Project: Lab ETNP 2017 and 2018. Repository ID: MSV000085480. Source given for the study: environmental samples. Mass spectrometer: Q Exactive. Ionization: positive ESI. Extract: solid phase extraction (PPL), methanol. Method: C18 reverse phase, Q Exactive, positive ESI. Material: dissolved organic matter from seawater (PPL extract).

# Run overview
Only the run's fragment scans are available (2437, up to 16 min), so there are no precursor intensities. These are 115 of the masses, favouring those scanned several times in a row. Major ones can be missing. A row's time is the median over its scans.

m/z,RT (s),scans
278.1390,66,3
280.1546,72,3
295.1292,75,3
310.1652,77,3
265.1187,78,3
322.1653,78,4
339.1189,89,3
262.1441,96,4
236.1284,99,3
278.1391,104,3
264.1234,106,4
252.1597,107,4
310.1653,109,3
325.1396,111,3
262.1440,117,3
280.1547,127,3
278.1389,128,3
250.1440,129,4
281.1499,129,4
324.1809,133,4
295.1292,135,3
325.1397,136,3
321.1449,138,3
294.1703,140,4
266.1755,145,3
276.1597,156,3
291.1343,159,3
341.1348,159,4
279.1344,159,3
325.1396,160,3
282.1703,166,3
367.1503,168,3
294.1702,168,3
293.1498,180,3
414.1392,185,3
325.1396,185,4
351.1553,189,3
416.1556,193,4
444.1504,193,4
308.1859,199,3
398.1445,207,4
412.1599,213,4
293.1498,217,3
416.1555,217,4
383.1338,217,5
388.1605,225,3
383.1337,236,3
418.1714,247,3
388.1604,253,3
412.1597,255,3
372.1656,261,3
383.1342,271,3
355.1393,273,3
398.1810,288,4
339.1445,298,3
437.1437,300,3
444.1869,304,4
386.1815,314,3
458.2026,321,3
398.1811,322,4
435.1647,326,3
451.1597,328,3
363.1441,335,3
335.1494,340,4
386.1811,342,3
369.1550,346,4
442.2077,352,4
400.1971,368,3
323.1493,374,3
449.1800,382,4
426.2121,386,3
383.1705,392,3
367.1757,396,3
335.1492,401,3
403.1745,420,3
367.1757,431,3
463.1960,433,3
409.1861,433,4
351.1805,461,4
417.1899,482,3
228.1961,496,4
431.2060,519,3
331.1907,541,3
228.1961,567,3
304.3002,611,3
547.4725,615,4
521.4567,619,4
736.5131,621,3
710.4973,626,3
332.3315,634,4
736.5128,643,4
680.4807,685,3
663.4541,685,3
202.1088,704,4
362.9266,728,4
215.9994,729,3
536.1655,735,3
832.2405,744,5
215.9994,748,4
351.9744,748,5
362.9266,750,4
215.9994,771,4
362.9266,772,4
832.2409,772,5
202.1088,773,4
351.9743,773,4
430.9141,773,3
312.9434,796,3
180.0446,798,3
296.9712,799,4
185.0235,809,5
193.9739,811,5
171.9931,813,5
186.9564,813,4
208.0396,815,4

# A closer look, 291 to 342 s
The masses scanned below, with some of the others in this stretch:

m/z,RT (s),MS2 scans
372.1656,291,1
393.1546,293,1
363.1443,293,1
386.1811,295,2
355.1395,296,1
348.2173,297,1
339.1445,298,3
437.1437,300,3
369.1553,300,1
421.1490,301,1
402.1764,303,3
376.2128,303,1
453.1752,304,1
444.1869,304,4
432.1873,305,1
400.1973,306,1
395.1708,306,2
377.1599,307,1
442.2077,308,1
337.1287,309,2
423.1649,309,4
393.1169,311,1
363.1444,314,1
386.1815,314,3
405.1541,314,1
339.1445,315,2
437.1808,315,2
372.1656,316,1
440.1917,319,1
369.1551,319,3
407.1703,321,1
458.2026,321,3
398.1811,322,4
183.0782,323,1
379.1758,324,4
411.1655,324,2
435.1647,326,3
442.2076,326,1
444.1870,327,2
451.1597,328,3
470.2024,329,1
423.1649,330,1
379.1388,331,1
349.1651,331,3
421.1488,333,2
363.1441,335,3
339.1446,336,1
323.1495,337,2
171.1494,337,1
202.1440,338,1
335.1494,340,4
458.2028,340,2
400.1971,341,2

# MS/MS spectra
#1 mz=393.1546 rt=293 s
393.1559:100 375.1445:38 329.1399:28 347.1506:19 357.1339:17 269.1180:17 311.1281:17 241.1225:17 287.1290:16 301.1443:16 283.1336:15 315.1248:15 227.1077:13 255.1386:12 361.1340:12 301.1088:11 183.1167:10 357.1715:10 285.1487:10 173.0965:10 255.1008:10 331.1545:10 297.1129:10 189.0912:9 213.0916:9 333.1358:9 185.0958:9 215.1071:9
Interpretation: Likely formula C20H24O8 ([M+H]+, ion C20H25O8+).
Assigned peaks: 173.0965 = C12H13O+; 183.1167 = C14H15+; 185.0958 = C13H13O+; 189.0912 = C12H13O2+; 213.0916 = C14H13O2+ (loss of C6H12O6); 215.1071 = C14H15O2+ (loss of C6H10O6); 227.1077 = C15H15O2+ (loss of C5H10O6); 241.1225 = C16H17O2+ (loss of C4H8O6); 255.1386 = C17H19O2+ (loss of C3H6O6); 269.1180 = C17H17O3+ (loss of C3H8O5); 283.1336 = C18H19O3+ (loss of C2H6O5); 285.1487 = C18H21O3+ (loss of C2H4O5); 287.1290 = C17H19O4+ (loss of C3H6O4); 297.1129 = C18H17O4+; 301.1443 = C18H21O4+ (loss of C2H4O4); 311.1281 = C19H19O4+; 331.1545 = C19H23O5+ (loss of CH2O3); 357.1339 = C20H21O6+ (loss of 2 H2O); 375.1445 = C20H23O7+ (loss of H2O); 393.1559 = C20H25O8+ precursor

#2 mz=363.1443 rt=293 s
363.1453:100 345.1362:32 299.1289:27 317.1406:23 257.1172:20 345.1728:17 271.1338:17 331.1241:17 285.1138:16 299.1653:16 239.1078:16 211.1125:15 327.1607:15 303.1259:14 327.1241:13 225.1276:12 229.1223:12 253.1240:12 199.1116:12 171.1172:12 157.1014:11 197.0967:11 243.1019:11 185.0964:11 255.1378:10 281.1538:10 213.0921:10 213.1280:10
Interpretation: Ion formula C19H23O7+; adduct and structure open. May be an in-source fragment.
Assigned peaks: 157.1014 = C12H13+; 171.1172 = C13H15+ (loss of C6H8O7); 185.0964 = C13H13O+ (loss of C6H10O6); 197.0967 = C14H13O+ (loss of C5H10O6); 199.1116 = C14H15O+ (loss of C5H8O6); 211.1125 = C15H15O+ (loss of C4H8O6); 213.0921 = C14H13O2+ (loss of C5H10O5); 213.1280 = C15H17O+ (loss of C4H6O6); 225.1276 = C16H17O+ (loss of C3H6O6); 229.1223 = C15H17O2+ (loss of C4H6O5); 239.1078 = C16H15O2+ (loss of C3H8O5); 243.1019 = C15H15O3+ (loss of C4H8O4); 255.1378 = C17H19O2+ (loss of C2H4O5); 257.1172 = C16H17O3+ (loss of C3H6O4); 271.1338 = C17H19O3+ (loss of C2H4O4); 299.1289 = C18H19O4+ (loss of CH2O2 + H2O); 327.1241 = C19H19O5+ (loss of 2 H2O); 363.1453 = C19H23O7+ precursor

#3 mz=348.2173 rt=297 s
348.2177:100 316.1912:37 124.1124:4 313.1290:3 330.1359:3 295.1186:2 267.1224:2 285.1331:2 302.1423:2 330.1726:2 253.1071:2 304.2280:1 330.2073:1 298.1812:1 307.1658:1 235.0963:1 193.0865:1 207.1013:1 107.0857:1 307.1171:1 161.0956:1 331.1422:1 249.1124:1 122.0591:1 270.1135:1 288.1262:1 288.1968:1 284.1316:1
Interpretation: Likely formula C20H29NO4 ([M+H]+, ion C20H30NO4+).
Assigned peaks: 124.1124 = C8H14N+; 316.1912 = C19H26NO3+ (loss of CH4O); 348.2177 = C20H30NO4+ precursor

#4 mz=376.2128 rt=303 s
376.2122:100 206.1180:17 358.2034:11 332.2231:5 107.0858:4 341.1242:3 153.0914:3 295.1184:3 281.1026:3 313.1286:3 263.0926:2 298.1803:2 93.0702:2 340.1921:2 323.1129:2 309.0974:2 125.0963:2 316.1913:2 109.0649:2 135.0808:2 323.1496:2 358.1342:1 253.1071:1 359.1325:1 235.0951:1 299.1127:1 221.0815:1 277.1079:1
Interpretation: Likely formula C21H29NO5 ([M+H]+, ion C21H30NO5+).
Assigned peaks: 93.0702 = C7H9+; 107.0858 = C8H11+; 109.0649 = C7H9O+; 125.0963 = C8H13O+; 135.0808 = C9H11O+; 153.0914 = C9H13O2+; 206.1180 = C12H16NO2+ (loss of C9H14O3); 221.0815 = C12H13O4+ (loss of C9H17NO); 253.1071 = C13H17O5+ (loss of C8H13N); 263.0926 = C14H15O5+ (loss of C7H15N); 277.1079 = C15H17O5+ (loss of C6H13N); 298.1803 = C19H24NO2+ (loss of C2H6O3); 316.1913 = C19H26NO3+ (loss of C2H4O2); 332.2231 = C20H30NO3+ (loss of CO2); 340.1921 = C21H26NO3+ (loss of 2 H2O); 376.2122 = C21H30NO5+ precursor

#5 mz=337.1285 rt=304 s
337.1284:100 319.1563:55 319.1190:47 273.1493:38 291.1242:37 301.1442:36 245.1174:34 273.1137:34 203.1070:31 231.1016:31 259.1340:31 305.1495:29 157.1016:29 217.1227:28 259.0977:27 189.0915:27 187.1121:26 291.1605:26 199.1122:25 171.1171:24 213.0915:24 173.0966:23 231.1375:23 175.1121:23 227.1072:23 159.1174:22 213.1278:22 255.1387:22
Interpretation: Ion formula C17H21O7+; adduct and structure open.
Assigned peaks: 157.1016 = C12H13+ (loss of C5H8O7); 159.1174 = C12H15+ (loss of C5H6O7); 171.1171 = C13H15+ (loss of C4H6O7); 173.0966 = C12H13O+ (loss of C5H8O6); 175.1121 = C12H15O+ (loss of C5H6O6); 187.1121 = C13H15O+ (loss of C4H6O6); 189.0915 = C12H13O2+ (loss of C5H8O5); 199.1122 = C14H15O+ (loss of C3H6O6); 203.1070 = C13H15O2+ (loss of C4H6O5); 213.0915 = C14H13O2+ (loss of C3H8O5); 213.1278 = C15H17O+ (loss of C2H4O6); 217.1227 = C14H17O2+ (loss of C3H4O5); 227.1072 = C15H15O2+ (loss of C2H6O5); 231.1016 = C14H15O3+ (loss of C3H6O4); 231.1375 = C15H19O2+ (loss of C2H2O5); 245.1174 = C15H17O3+ (loss of C2H4O4); 259.0977 = C15H15O4+ (loss of C2H6O3); 259.1340 = C16H19O3+ (loss of CH2O4); 319.1190 = C17H19O6+ (loss of H2O); 337.1284 = C17H21O7+ precursor

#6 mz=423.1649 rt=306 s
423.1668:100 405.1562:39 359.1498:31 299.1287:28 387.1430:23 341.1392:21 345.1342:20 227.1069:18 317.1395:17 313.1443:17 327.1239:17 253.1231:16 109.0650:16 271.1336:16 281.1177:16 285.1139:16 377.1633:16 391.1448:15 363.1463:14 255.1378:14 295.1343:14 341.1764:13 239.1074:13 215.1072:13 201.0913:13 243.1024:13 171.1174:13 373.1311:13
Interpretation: Likely formula C21H26O9 ([M+H]+, ion C21H27O9+).
Assigned peaks: 109.0650 = C7H9O+; 171.1174 = C13H15+; 201.0913 = C13H13O2+; 215.1072 = C14H15O2+; 227.1069 = C15H15O2+ (loss of C6H12O7); 239.1074 = C16H15O2+ (loss of C5H12O7); 243.1024 = C15H15O3+ (loss of C6H12O6); 253.1231 = C17H17O2+ (loss of C4H10O7); 255.1378 = C17H19O2+ (loss of C4H8O7); 271.1336 = C17H19O3+ (loss of C4H8O6); 281.1177 = C18H17O3+; 299.1287 = C18H19O4+ (loss of C3H8O5); 313.1443 = C19H21O4+ (loss of C2H6O5); 317.1395 = C18H21O5+ (loss of C3H6O4); 327.1239 = C19H19O5+; 341.1392 = C20H21O5+; 345.1342 = C19H21O6+ (loss of C2H6O3); 359.1498 = C20H23O6+ (loss of CH2O2 + H2O); 423.1668 = C21H27O9+ precursor

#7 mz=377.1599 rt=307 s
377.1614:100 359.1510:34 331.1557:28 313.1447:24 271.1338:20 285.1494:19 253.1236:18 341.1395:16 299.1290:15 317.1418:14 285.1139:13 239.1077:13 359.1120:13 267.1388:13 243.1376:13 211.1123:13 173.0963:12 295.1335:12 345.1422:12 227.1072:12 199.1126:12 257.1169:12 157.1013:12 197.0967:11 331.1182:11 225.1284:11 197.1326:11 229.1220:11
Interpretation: Likely formula C20H24O7 ([M+H]+, ion C20H25O7+).
Assigned peaks: 157.1013 = C12H13+; 173.0963 = C12H13O+; 197.0967 = C14H13O+ (loss of C6H12O6); 197.1326 = C15H17+ (loss of C5H8O7); 199.1126 = C14H15O+ (loss of C6H10O6); 211.1123 = C15H15O+ (loss of C5H10O6); 225.1284 = C16H17O+ (loss of C4H8O6); 227.1072 = C15H15O2+ (loss of C5H10O5); 229.1220 = C15H17O2+ (loss of C5H8O5); 239.1077 = C16H15O2+ (loss of C4H10O5); 243.1376 = C16H19O2+ (loss of C4H6O5); 253.1236 = C17H17O2+ (loss of C3H8O5); 257.1169 = C16H17O3+ (loss of C4H8O4); 267.1388 = C18H19O2+ (loss of C2H6O5); 271.1338 = C17H19O3+ (loss of C3H6O4); 285.1494 = C18H21O3+ (loss of C2H4O4); 295.1335 = C19H19O3+; 299.1290 = C18H19O4+ (loss of C2H6O3); 313.1447 = C19H21O4+ (loss of CH2O2 + H2O); 331.1182 = C18H19O6+ (loss of C2H6O); 341.1395 = C20H21O5+ (loss of 2 H2O); 377.1614 = C20H25O7+ precursor

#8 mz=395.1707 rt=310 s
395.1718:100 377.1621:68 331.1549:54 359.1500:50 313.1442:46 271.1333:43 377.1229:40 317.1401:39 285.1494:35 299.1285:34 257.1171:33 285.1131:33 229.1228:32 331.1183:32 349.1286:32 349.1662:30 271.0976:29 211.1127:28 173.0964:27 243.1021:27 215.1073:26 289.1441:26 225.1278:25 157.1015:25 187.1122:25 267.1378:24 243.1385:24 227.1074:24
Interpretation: Likely formula C20H26O8 ([M+H]+, ion C20H27O8+).
Assigned peaks: 157.1015 = C12H13+; 173.0964 = C12H13O+; 187.1122 = C13H15O+; 211.1127 = C15H15O+ (loss of C5H12O7); 215.1073 = C14H15O2+ (loss of C6H12O6); 225.1278 = C16H17O+ (loss of C4H10O7); 227.1074 = C15H15O2+ (loss of C5H12O6); 229.1228 = C15H17O2+ (loss of C5H10O6); 243.1021 = C15H15O3+ (loss of C5H12O5); 243.1385 = C16H19O2+ (loss of C4H8O6); 257.1171 = C16H17O3+ (loss of C4H10O5); 267.1378 = C18H19O2+; 271.1333 = C17H19O3+ (loss of C3H8O5); 285.1131 = C17H17O4+; 285.1494 = C18H21O3+ (loss of C2H6O5); 289.1441 = C17H21O4+ (loss of C3H6O4); 299.1285 = C18H19O4+; 313.1442 = C19H21O4+; 331.1183 = C18H19O6+; 331.1549 = C19H23O5+ (loss of CH2O2 + H2O); 349.1286 = C18H21O7+ (loss of C2H6O); 359.1500 = C20H23O6+ (loss of 2 H2O); 395.1718 = C20H27O8+ precursor

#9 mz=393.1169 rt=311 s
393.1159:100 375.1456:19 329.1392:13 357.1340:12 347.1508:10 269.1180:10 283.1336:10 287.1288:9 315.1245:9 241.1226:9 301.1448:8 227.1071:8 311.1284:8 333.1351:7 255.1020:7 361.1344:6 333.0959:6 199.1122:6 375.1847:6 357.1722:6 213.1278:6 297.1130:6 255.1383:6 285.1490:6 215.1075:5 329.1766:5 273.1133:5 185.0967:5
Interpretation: Precursor loses C2H4O2 to 333.0959.

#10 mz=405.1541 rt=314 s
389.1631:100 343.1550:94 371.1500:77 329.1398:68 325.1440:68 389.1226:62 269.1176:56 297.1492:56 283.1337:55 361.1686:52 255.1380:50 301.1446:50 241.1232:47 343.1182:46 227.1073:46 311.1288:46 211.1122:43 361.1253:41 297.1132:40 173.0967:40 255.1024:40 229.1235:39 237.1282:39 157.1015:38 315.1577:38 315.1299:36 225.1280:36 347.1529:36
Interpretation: Tentative composition C21H25O8+. A better scan would help confirm this.
Assigned peaks: 157.1015 = C12H13+; 173.0967 = C12H13O+; 211.1122 = C15H15O+ (loss of C6H10O7); 225.1280 = C16H17O+ (loss of C5H8O7); 227.1073 = C15H15O2+ (loss of C6H10O6); 229.1235 = C15H17O2+ (loss of C6H8O6); 237.1282 = C17H17O+ (loss of C4H8O7); 241.1232 = C16H17O2+ (loss of C5H8O6); 255.1024 = C16H15O3+ (loss of C5H10O5); 255.1380 = C17H19O2+ (loss of C4H6O6); 269.1176 = C17H17O3+ (loss of C4H8O5); 283.1337 = C18H19O3+ (loss of C3H6O5); 297.1132 = C18H17O4+ (loss of C3H8O4); 297.1492 = C19H21O3+ (loss of C2H4O5); 301.1446 = C18H21O4+ (loss of C3H4O4); 311.1288 = C19H19O4+ (loss of C2H6O4); 325.1440 = C20H21O4+ (loss of CH4O4); 329.1398 = C19H21O5+ (loss of C2H4O3); 343.1182 = C19H19O6+ (loss of C2H6O2); 343.1550 = C20H23O5+ (loss of CH2O3); 389.1226 = C20H21O8+ (loss of CH4)

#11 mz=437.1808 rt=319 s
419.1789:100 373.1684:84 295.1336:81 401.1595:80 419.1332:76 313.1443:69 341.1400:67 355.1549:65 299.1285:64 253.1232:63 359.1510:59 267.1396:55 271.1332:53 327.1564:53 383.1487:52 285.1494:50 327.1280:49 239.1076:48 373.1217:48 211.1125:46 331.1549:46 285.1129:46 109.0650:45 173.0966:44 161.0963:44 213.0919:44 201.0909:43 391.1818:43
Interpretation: Likely formula C22H28O9 ([M+H]+, ion C22H29O9+).
Assigned peaks: 109.0650 = C7H9O+; 161.0963 = C11H13O+; 173.0966 = C12H13O+; 201.0909 = C13H13O2+; 211.1125 = C15H15O+; 213.0919 = C14H13O2+; 239.1076 = C16H15O2+ (loss of C6H14O7); 253.1232 = C17H17O2+ (loss of C5H12O7); 271.1332 = C17H19O3+ (loss of C5H10O6); 285.1129 = C17H17O4+ (loss of C5H12O5); 285.1494 = C18H21O3+ (loss of C4H8O6); 295.1336 = C19H19O3+; 299.1285 = C18H19O4+ (loss of C4H10O5); 313.1443 = C19H21O4+ (loss of C3H8O5); 331.1549 = C19H23O5+ (loss of C3H6O4); 355.1549 = C21H23O5+; 383.1487 = C22H23O6+ (loss of 3 H2O); 401.1595 = C22H25O7+ (loss of 2 H2O)

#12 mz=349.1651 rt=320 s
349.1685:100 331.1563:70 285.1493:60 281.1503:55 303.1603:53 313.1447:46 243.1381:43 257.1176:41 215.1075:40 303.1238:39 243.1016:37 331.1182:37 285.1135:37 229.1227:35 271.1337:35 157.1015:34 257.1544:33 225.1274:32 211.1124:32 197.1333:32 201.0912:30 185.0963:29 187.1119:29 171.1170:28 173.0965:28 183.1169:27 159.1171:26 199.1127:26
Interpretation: Likely formula C19H24O6 ([M+H]+, ion C19H25O6+).
Assigned peaks: 157.1015 = C12H13+ (loss of C7H12O6); 159.1171 = C12H15+ (loss of C7H10O6); 171.1170 = C13H15+ (loss of C6H10O6); 173.0965 = C12H13O+ (loss of C7H12O5); 183.1169 = C14H15+ (loss of C5H10O6); 185.0963 = C13H13O+ (loss of C6H12O5); 187.1119 = C13H15O+ (loss of C6H10O5); 197.1333 = C15H17+ (loss of C4H8O6); 199.1127 = C14H15O+ (loss of C5H10O5); 201.0912 = C13H13O2+ (loss of C6H12O4); 211.1124 = C15H15O+ (loss of C4H10O5); 215.1075 = C14H15O2+ (loss of C5H10O4); 225.1274 = C16H17O+ (loss of C3H8O5); 229.1227 = C15H17O2+ (loss of C4H8O4); 243.1016 = C15H15O3+ (loss of C4H10O3); 243.1381 = C16H19O2+ (loss of C3H6O4); 257.1176 = C16H17O3+ (loss of C3H8O3); 257.1544 = C17H21O2+ (loss of C2H4O4); 271.1337 = C17H19O3+ (loss of C2H6O3); 285.1493 = C18H21O3+ (loss of CH2O2 + H2O); 303.1238 = C17H19O5+ (loss of C2H6O); 303.1603 = C18H23O4+ (loss of CH2O2); 313.1447 = C19H21O4+ (loss of 2 H2O); 349.1685 = C19H25O6+ precursor

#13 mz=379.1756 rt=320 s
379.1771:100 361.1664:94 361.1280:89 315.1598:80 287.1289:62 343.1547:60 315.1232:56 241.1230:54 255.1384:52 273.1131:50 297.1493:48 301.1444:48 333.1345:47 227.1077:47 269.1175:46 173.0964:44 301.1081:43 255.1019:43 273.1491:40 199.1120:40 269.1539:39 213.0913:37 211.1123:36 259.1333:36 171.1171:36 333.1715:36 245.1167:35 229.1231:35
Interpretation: Likely formula C20H26O7 ([M+H]+, ion C20H27O7+).
Assigned peaks: 171.1171 = C13H15+; 173.0964 = C12H13O+; 199.1120 = C14H15O+ (loss of C6H12O6); 211.1123 = C15H15O+ (loss of C5H12O6); 213.0913 = C14H13O2+ (loss of C6H14O5); 227.1077 = C15H15O2+ (loss of C5H12O5); 229.1231 = C15H17O2+ (loss of C5H10O5); 241.1230 = C16H17O2+ (loss of C4H10O5); 245.1167 = C15H17O3+ (loss of C5H10O4); 255.1384 = C17H19O2+ (loss of C3H8O5); 259.1333 = C16H19O3+ (loss of C4H8O4); 269.1175 = C17H17O3+; 269.1539 = C18H21O2+ (loss of C2H6O5); 273.1131 = C16H17O4+ (loss of C4H10O3); 273.1491 = C17H21O3+ (loss of C3H6O4); 287.1289 = C17H19O4+ (loss of C3H8O3); 297.1493 = C19H21O3+; 301.1081 = C17H17O5+; 301.1444 = C18H21O4+ (loss of C2H6O3); 315.1232 = C18H19O5+; 315.1598 = C19H23O4+ (loss of CH2O2 + H2O); 333.1345 = C18H21O6+ (loss of C2H6O); 343.1547 = C20H23O5+ (loss of 2 H2O); 379.1771 = C20H27O7+ precursor

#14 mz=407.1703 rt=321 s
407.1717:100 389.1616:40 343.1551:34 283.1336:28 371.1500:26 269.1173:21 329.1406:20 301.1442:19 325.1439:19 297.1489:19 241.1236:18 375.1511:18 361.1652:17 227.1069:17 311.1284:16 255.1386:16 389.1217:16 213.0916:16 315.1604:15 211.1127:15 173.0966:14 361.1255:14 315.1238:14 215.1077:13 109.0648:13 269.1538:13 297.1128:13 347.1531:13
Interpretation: Likely formula C21H26O8 ([M+H]+, ion C21H27O8+).
Assigned peaks: 109.0648 = C7H9O+; 173.0966 = C12H13O+; 211.1127 = C15H15O+ (loss of C6H12O7); 213.0916 = C14H13O2+ (loss of C7H14O6); 215.1077 = C14H15O2+ (loss of C7H12O6); 227.1069 = C15H15O2+ (loss of C6H12O6); 241.1236 = C16H17O2+ (loss of C5H10O6); 255.1386 = C17H19O2+ (loss of C4H8O6); 269.1173 = C17H17O3+ (loss of C4H10O5); 269.1538 = C18H21O2+ (loss of C3H6O6); 283.1336 = C18H19O3+ (loss of C3H8O5); 297.1128 = C18H17O4+; 297.1489 = C19H21O3+ (loss of C2H6O5); 301.1442 = C18H21O4+ (loss of C3H6O4); 311.1284 = C19H19O4+; 315.1238 = C18H19O5+ (loss of C3H8O3); 315.1604 = C19H23O4+ (loss of C2H4O4); 325.1439 = C20H21O4+; 343.1551 = C20H23O5+ (loss of CH2O2 + H2O); 361.1652 = C20H25O6+ (loss of CH2O2); 371.1500 = C21H23O6+ (loss of 2 H2O); 407.1717 = C21H27O8+ precursor

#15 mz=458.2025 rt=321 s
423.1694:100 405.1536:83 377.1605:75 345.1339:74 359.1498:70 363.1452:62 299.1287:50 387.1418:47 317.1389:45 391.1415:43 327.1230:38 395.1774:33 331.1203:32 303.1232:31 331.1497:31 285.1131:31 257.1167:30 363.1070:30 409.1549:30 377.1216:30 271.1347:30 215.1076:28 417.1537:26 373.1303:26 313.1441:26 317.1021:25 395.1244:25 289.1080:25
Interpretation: Likely formula C21H28O10 ([M+NH4]+, ion C21H32NO10+).

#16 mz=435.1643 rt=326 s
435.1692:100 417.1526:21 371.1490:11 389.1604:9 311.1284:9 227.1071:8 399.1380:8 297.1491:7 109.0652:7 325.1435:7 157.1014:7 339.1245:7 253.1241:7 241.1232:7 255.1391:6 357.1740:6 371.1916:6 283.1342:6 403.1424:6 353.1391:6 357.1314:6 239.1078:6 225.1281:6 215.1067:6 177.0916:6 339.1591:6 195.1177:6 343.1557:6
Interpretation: Precursor loses CH2O2 + H2O to 371.1490. Low-mass fragments fit 157.1014 C12H13+, 109.0652 C7H9O+.

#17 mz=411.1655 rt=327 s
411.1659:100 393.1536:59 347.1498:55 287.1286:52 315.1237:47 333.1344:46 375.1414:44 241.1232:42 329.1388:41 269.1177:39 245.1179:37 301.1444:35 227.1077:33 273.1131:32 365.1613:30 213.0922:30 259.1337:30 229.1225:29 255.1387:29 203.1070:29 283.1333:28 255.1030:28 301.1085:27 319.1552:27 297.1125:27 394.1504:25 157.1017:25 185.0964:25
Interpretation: Likely formula C20H26O9 ([M+H]+, ion C20H27O9+).
Assigned peaks: 157.1017 = C12H13+; 185.0964 = C13H13O+; 203.1070 = C13H15O2+; 213.0922 = C14H13O2+ (loss of C6H14O7); 227.1077 = C15H15O2+ (loss of C5H12O7); 229.1225 = C15H17O2+ (loss of C5H10O7); 241.1232 = C16H17O2+ (loss of C4H10O7); 245.1179 = C15H17O3+ (loss of C5H10O6); 255.1387 = C17H19O2+ (loss of C3H8O7); 259.1337 = C16H19O3+ (loss of C4H8O6); 269.1177 = C17H17O3+; 273.1131 = C16H17O4+ (loss of C4H10O5); 283.1333 = C18H19O3+; 287.1286 = C17H19O4+ (loss of C3H8O5); 297.1125 = C18H17O4+; 301.1444 = C18H21O4+ (loss of C2H6O5); 315.1237 = C18H19O5+; 319.1552 = C18H23O5+ (loss of C2H4O4); 329.1388 = C19H21O5+; 333.1344 = C18H21O6+ (loss of C2H6O3); 347.1498 = C19H23O6+ (loss of CH2O2 + H2O); 411.1659 = C20H27O9+ precursor

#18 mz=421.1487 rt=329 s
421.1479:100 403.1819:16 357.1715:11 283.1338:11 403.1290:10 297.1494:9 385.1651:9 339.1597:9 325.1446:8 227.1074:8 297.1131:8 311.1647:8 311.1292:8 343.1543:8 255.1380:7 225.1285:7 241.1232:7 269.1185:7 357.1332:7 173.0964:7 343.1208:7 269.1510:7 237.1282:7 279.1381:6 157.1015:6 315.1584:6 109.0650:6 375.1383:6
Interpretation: Tentative composition C21H25O9+. A better scan would help confirm this.
Assigned peaks: 109.0650 = C7H9O+; 157.1015 = C12H13+; 173.0964 = C12H13O+; 225.1285 = C16H17O+ (loss of C5H8O8); 227.1074 = C15H15O2+ (loss of C6H10O7); 237.1282 = C17H17O+ (loss of C4H8O8); 241.1232 = C16H17O2+ (loss of C5H8O7); 255.1380 = C17H19O2+ (loss of C4H6O7); 269.1185 = C17H17O3+ (loss of C4H8O6); 279.1381 = C19H19O2+ (loss of C2H6O7); 283.1338 = C18H19O3+ (loss of C3H6O6); 297.1131 = C18H17O4+ (loss of C3H8O5); 297.1494 = C19H21O3+ (loss of C2H4O6); 325.1446 = C20H21O4+ (loss of CH4O5); 343.1543 = C20H23O5+ (loss of CH2O4); 357.1332 = C20H21O6+ (loss of CH2O2 + H2O); 421.1479 = C21H25O9+ precursor

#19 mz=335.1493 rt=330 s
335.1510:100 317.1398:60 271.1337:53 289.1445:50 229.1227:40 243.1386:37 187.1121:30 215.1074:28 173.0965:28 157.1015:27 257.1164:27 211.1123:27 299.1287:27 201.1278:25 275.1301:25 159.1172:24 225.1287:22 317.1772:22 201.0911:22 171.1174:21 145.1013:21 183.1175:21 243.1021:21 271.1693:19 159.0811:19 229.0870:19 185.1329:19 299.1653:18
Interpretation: Likely formula C18H22O6 ([M+H]+, ion C18H23O6+).
Assigned peaks: 145.1013 = C11H13+ (loss of C7H10O6); 157.1015 = C12H13+ (loss of C6H10O6); 159.0811 = C11H11O+ (loss of C7H12O5); 159.1172 = C12H15+ (loss of C6H8O6); 171.1174 = C13H15+ (loss of C5H8O6); 173.0965 = C12H13O+ (loss of C6H10O5); 183.1175 = C14H15+ (loss of C4H8O6); 185.1329 = C14H17+ (loss of C4H6O6); 187.1121 = C13H15O+ (loss of C5H8O5); 201.0911 = C13H13O2+ (loss of C5H10O4); 201.1278 = C14H17O+ (loss of C4H6O5); 211.1123 = C15H15O+ (loss of C3H8O5); 215.1074 = C14H15O2+ (loss of C4H8O4); 225.1287 = C16H17O+ (loss of C2H6O5); 229.0870 = C14H13O3+ (loss of C4H10O3); 229.1227 = C15H17O2+ (loss of C3H6O4); 243.1021 = C15H15O3+ (loss of C3H8O3); 243.1386 = C16H19O2+ (loss of C2H4O4); 271.1337 = C17H19O3+ (loss of CH2O2 + H2O); 289.1445 = C17H21O4+ (loss of CH2O2); 299.1287 = C18H19O4+ (loss of 2 H2O); 335.1510 = C18H23O6+ precursor

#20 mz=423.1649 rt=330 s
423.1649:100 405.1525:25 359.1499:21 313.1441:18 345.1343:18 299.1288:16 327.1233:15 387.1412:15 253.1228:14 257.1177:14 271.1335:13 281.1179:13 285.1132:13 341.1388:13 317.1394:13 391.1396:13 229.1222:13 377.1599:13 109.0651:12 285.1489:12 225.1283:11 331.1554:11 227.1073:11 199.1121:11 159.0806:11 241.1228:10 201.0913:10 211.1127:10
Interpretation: Likely formula C21H26O9 ([M+H]+, ion C21H27O9+).
Assigned peaks: 109.0651 = C7H9O+; 159.0806 = C11H11O+; 199.1121 = C14H15O+; 201.0913 = C13H13O2+; 211.1127 = C15H15O+; 225.1283 = C16H17O+ (loss of C5H10O8); 227.1073 = C15H15O2+ (loss of C6H12O7); 229.1222 = C15H17O2+ (loss of C6H10O7); 241.1228 = C16H17O2+ (loss of C5H10O7); 253.1228 = C17H17O2+ (loss of C4H10O7); 257.1177 = C16H17O3+ (loss of C5H10O6); 271.1335 = C17H19O3+ (loss of C4H8O6); 281.1179 = C18H17O3+; 285.1132 = C17H17O4+ (loss of C4H10O5); 285.1489 = C18H21O3+ (loss of C3H6O6); 299.1288 = C18H19O4+ (loss of C3H8O5); 313.1441 = C19H21O4+ (loss of C2H6O5); 317.1394 = C18H21O5+ (loss of C3H6O4); 327.1233 = C19H19O5+; 331.1554 = C19H23O5+ (loss of C2H4O4); 341.1388 = C20H21O5+; 345.1343 = C19H21O6+ (loss of C2H6O3); 359.1499 = C20H23O6+ (loss of CH2O2 + H2O); 377.1599 = C20H25O7+ (loss of CH2O2); 391.1396 = C20H23O8+ (loss of CH4O); 423.1649 = C21H27O9+ precursor

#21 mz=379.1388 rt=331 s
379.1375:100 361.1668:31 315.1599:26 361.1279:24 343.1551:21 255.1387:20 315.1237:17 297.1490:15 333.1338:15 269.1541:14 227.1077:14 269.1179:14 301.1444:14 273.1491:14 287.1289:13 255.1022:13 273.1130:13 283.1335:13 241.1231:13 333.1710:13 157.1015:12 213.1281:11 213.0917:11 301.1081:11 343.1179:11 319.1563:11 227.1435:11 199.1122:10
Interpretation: Ion formula C19H23O8+; adduct and structure open.
Assigned peaks: 157.1015 = C12H13+; 199.1122 = C14H15O+ (loss of C5H8O7); 213.0917 = C14H13O2+ (loss of C5H10O6); 213.1281 = C15H17O+ (loss of C4H6O7); 227.1077 = C15H15O2+ (loss of C4H8O6); 227.1435 = C16H19O+ (loss of C3H4O7); 241.1231 = C16H17O2+ (loss of C3H6O6); 255.1022 = C16H15O3+ (loss of C3H8O5); 255.1387 = C17H19O2+ (loss of C2H4O6); 269.1179 = C17H17O3+ (loss of C2H6O5); 273.1130 = C16H17O4+ (loss of C3H6O4); 273.1491 = C17H21O3+ (loss of C2H2O5); 283.1335 = C18H19O3+ (loss of CH4O5); 287.1289 = C17H19O4+ (loss of C2H4O4); 301.1081 = C17H17O5+ (loss of C2H6O3); 301.1444 = C18H21O4+ (loss of CH2O4); 315.1237 = C18H19O5+ (loss of CH2O2 + H2O); 333.1338 = C18H21O6+ (loss of CH2O2); 343.1179 = C19H19O6+ (loss of 2 H2O); 361.1279 = C19H21O7+ (loss of H2O); 379.1375 = C19H23O8+ precursor

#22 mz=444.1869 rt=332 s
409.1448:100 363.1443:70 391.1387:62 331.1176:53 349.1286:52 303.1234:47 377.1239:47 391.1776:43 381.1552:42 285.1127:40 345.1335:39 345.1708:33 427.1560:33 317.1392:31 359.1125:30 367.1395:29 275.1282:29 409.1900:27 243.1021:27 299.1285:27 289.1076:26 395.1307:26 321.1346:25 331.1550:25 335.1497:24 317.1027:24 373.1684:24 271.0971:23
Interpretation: Likely formula C20H26O10 ([M+NH4]+, ion C20H30NO10+).
Assigned peaks: 243.1021 = C15H15O3+; 275.1282 = C16H19O4+ (loss of C4H11NO6); 285.1127 = C17H17O4+; 299.1285 = C18H19O4+; 303.1234 = C17H19O5+; 317.1027 = C17H17O6+; 317.1392 = C18H21O5+; 321.1346 = C17H21O6+ (loss of C3H9NO4); 331.1176 = C18H19O6+; 331.1550 = C19H23O5+; 335.1497 = C18H23O6+ (loss of C2H7NO4); 345.1335 = C19H21O6+; 349.1286 = C18H21O7+; 359.1125 = C19H19O7+; 363.1443 = C19H23O7+; 367.1395 = C18H23O8+ (loss of C2H7NO2); 377.1239 = C19H21O8+; 381.1552 = C19H25O8+ (loss of CH5NO2); 391.1387 = C20H23O8+ (loss of 2 H2O + NH3)

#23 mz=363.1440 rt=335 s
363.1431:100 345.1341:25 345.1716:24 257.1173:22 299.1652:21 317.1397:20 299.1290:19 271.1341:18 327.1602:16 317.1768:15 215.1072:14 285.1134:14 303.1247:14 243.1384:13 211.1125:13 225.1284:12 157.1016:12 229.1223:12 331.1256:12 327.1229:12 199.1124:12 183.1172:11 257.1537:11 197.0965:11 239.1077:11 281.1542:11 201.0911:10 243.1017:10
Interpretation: Likely formula C19H22O7 ([M+H]+, ion C19H23O7+).
Assigned peaks: 157.1016 = C12H13+; 183.1172 = C14H15+ (loss of C5H8O7); 197.0965 = C14H13O+ (loss of C5H10O6); 199.1124 = C14H15O+ (loss of C5H8O6); 201.0911 = C13H13O2+ (loss of C6H10O5); 211.1125 = C15H15O+ (loss of C4H8O6); 215.1072 = C14H15O2+ (loss of C5H8O5); 225.1284 = C16H17O+ (loss of C3H6O6); 229.1223 = C15H17O2+ (loss of C4H6O5); 239.1077 = C16H15O2+ (loss of C3H8O5); 243.1017 = C15H15O3+ (loss of C4H8O4); 243.1384 = C16H19O2+ (loss of C3H4O5); 257.1173 = C16H17O3+ (loss of C3H6O4); 257.1537 = C17H21O2+ (loss of C2H2O5); 271.1341 = C17H19O3+ (loss of C2H4O4); 285.1134 = C17H17O4+ (loss of C2H6O3); 299.1290 = C18H19O4+ (loss of CH2O2 + H2O); 317.1397 = C18H21O5+ (loss of CH2O2); 327.1229 = C19H19O5+ (loss of 2 H2O); 345.1341 = C19H21O6+ (loss of H2O); 363.1431 = C19H23O7+ precursor

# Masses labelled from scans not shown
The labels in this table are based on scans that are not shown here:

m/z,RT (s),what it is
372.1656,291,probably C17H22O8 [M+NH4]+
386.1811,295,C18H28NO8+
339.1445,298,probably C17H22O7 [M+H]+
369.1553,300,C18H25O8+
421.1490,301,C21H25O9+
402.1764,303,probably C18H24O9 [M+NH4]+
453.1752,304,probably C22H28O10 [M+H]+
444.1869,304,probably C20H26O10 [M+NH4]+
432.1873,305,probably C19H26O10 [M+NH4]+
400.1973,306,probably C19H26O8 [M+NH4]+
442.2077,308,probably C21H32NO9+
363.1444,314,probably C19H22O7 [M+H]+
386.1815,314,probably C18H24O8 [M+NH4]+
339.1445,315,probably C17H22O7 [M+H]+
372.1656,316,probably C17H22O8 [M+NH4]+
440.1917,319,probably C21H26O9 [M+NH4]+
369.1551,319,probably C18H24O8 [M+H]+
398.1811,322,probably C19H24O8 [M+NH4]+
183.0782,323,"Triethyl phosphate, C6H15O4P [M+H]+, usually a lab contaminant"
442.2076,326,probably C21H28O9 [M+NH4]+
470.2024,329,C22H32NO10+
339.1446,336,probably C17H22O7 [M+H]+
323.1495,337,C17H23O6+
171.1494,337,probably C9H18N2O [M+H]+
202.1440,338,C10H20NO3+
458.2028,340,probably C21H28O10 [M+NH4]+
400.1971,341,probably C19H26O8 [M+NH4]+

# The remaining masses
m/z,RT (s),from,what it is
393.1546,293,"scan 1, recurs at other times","probably C20H24O8 [M+H]+ (perhaps background, or a peak's tail)"
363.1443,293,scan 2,C19H23O7+
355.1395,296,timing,probably [M+H]+ of the molecule that gives 372.1656 (C17H22O8)
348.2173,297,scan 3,probably C20H29NO4 [M+H]+
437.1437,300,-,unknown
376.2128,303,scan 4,probably C21H29NO5 [M+H]+
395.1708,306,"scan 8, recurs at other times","probably C20H26O8 [M+H]+ (perhaps background, or a peak's tail)"
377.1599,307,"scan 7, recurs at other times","probably C20H24O7 [M+H]+ (perhaps background, or a peak's tail)"
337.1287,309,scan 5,C17H21O7+
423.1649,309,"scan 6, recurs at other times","probably C21H26O9 [M+H]+ (perhaps background, or a peak's tail)"
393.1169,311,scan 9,unknown
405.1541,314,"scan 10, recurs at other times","tentatively C21H25O8+ (perhaps background, or a peak's tail)"
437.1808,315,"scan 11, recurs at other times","probably C22H28O9 [M+H]+ (perhaps background, or a peak's tail)"
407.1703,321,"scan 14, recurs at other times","probably C21H26O8 [M+H]+ (perhaps background, or a peak's tail)"
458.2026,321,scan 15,probably C21H28O10 [M+NH4]+
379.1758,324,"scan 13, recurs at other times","probably C20H26O7 [M+H]+ (perhaps background, or a peak's tail)"
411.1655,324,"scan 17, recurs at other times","probably C20H26O9 [M+H]+ (perhaps background, or a peak's tail)"
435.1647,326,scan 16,unknown
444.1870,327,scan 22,probably C20H26O10 [M+NH4]+
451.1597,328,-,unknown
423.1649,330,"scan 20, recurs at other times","probably C21H26O9 [M+H]+ (perhaps background, or a peak's tail)"
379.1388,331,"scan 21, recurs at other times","C19H23O8+ (perhaps background, or a peak's tail)"
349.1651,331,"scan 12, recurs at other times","probably C19H24O6 [M+H]+ (perhaps background, or a peak's tail)"
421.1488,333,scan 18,tentatively C21H25O9+
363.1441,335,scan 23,probably C19H22O7 [M+H]+
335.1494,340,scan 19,probably C18H22O6 [M+H]+

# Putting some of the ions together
- At 291 s, 2 masses probably come from one molecule, C17H22O8: 372.1656 [M+NH4]+ and 355.1395 [M+H]+.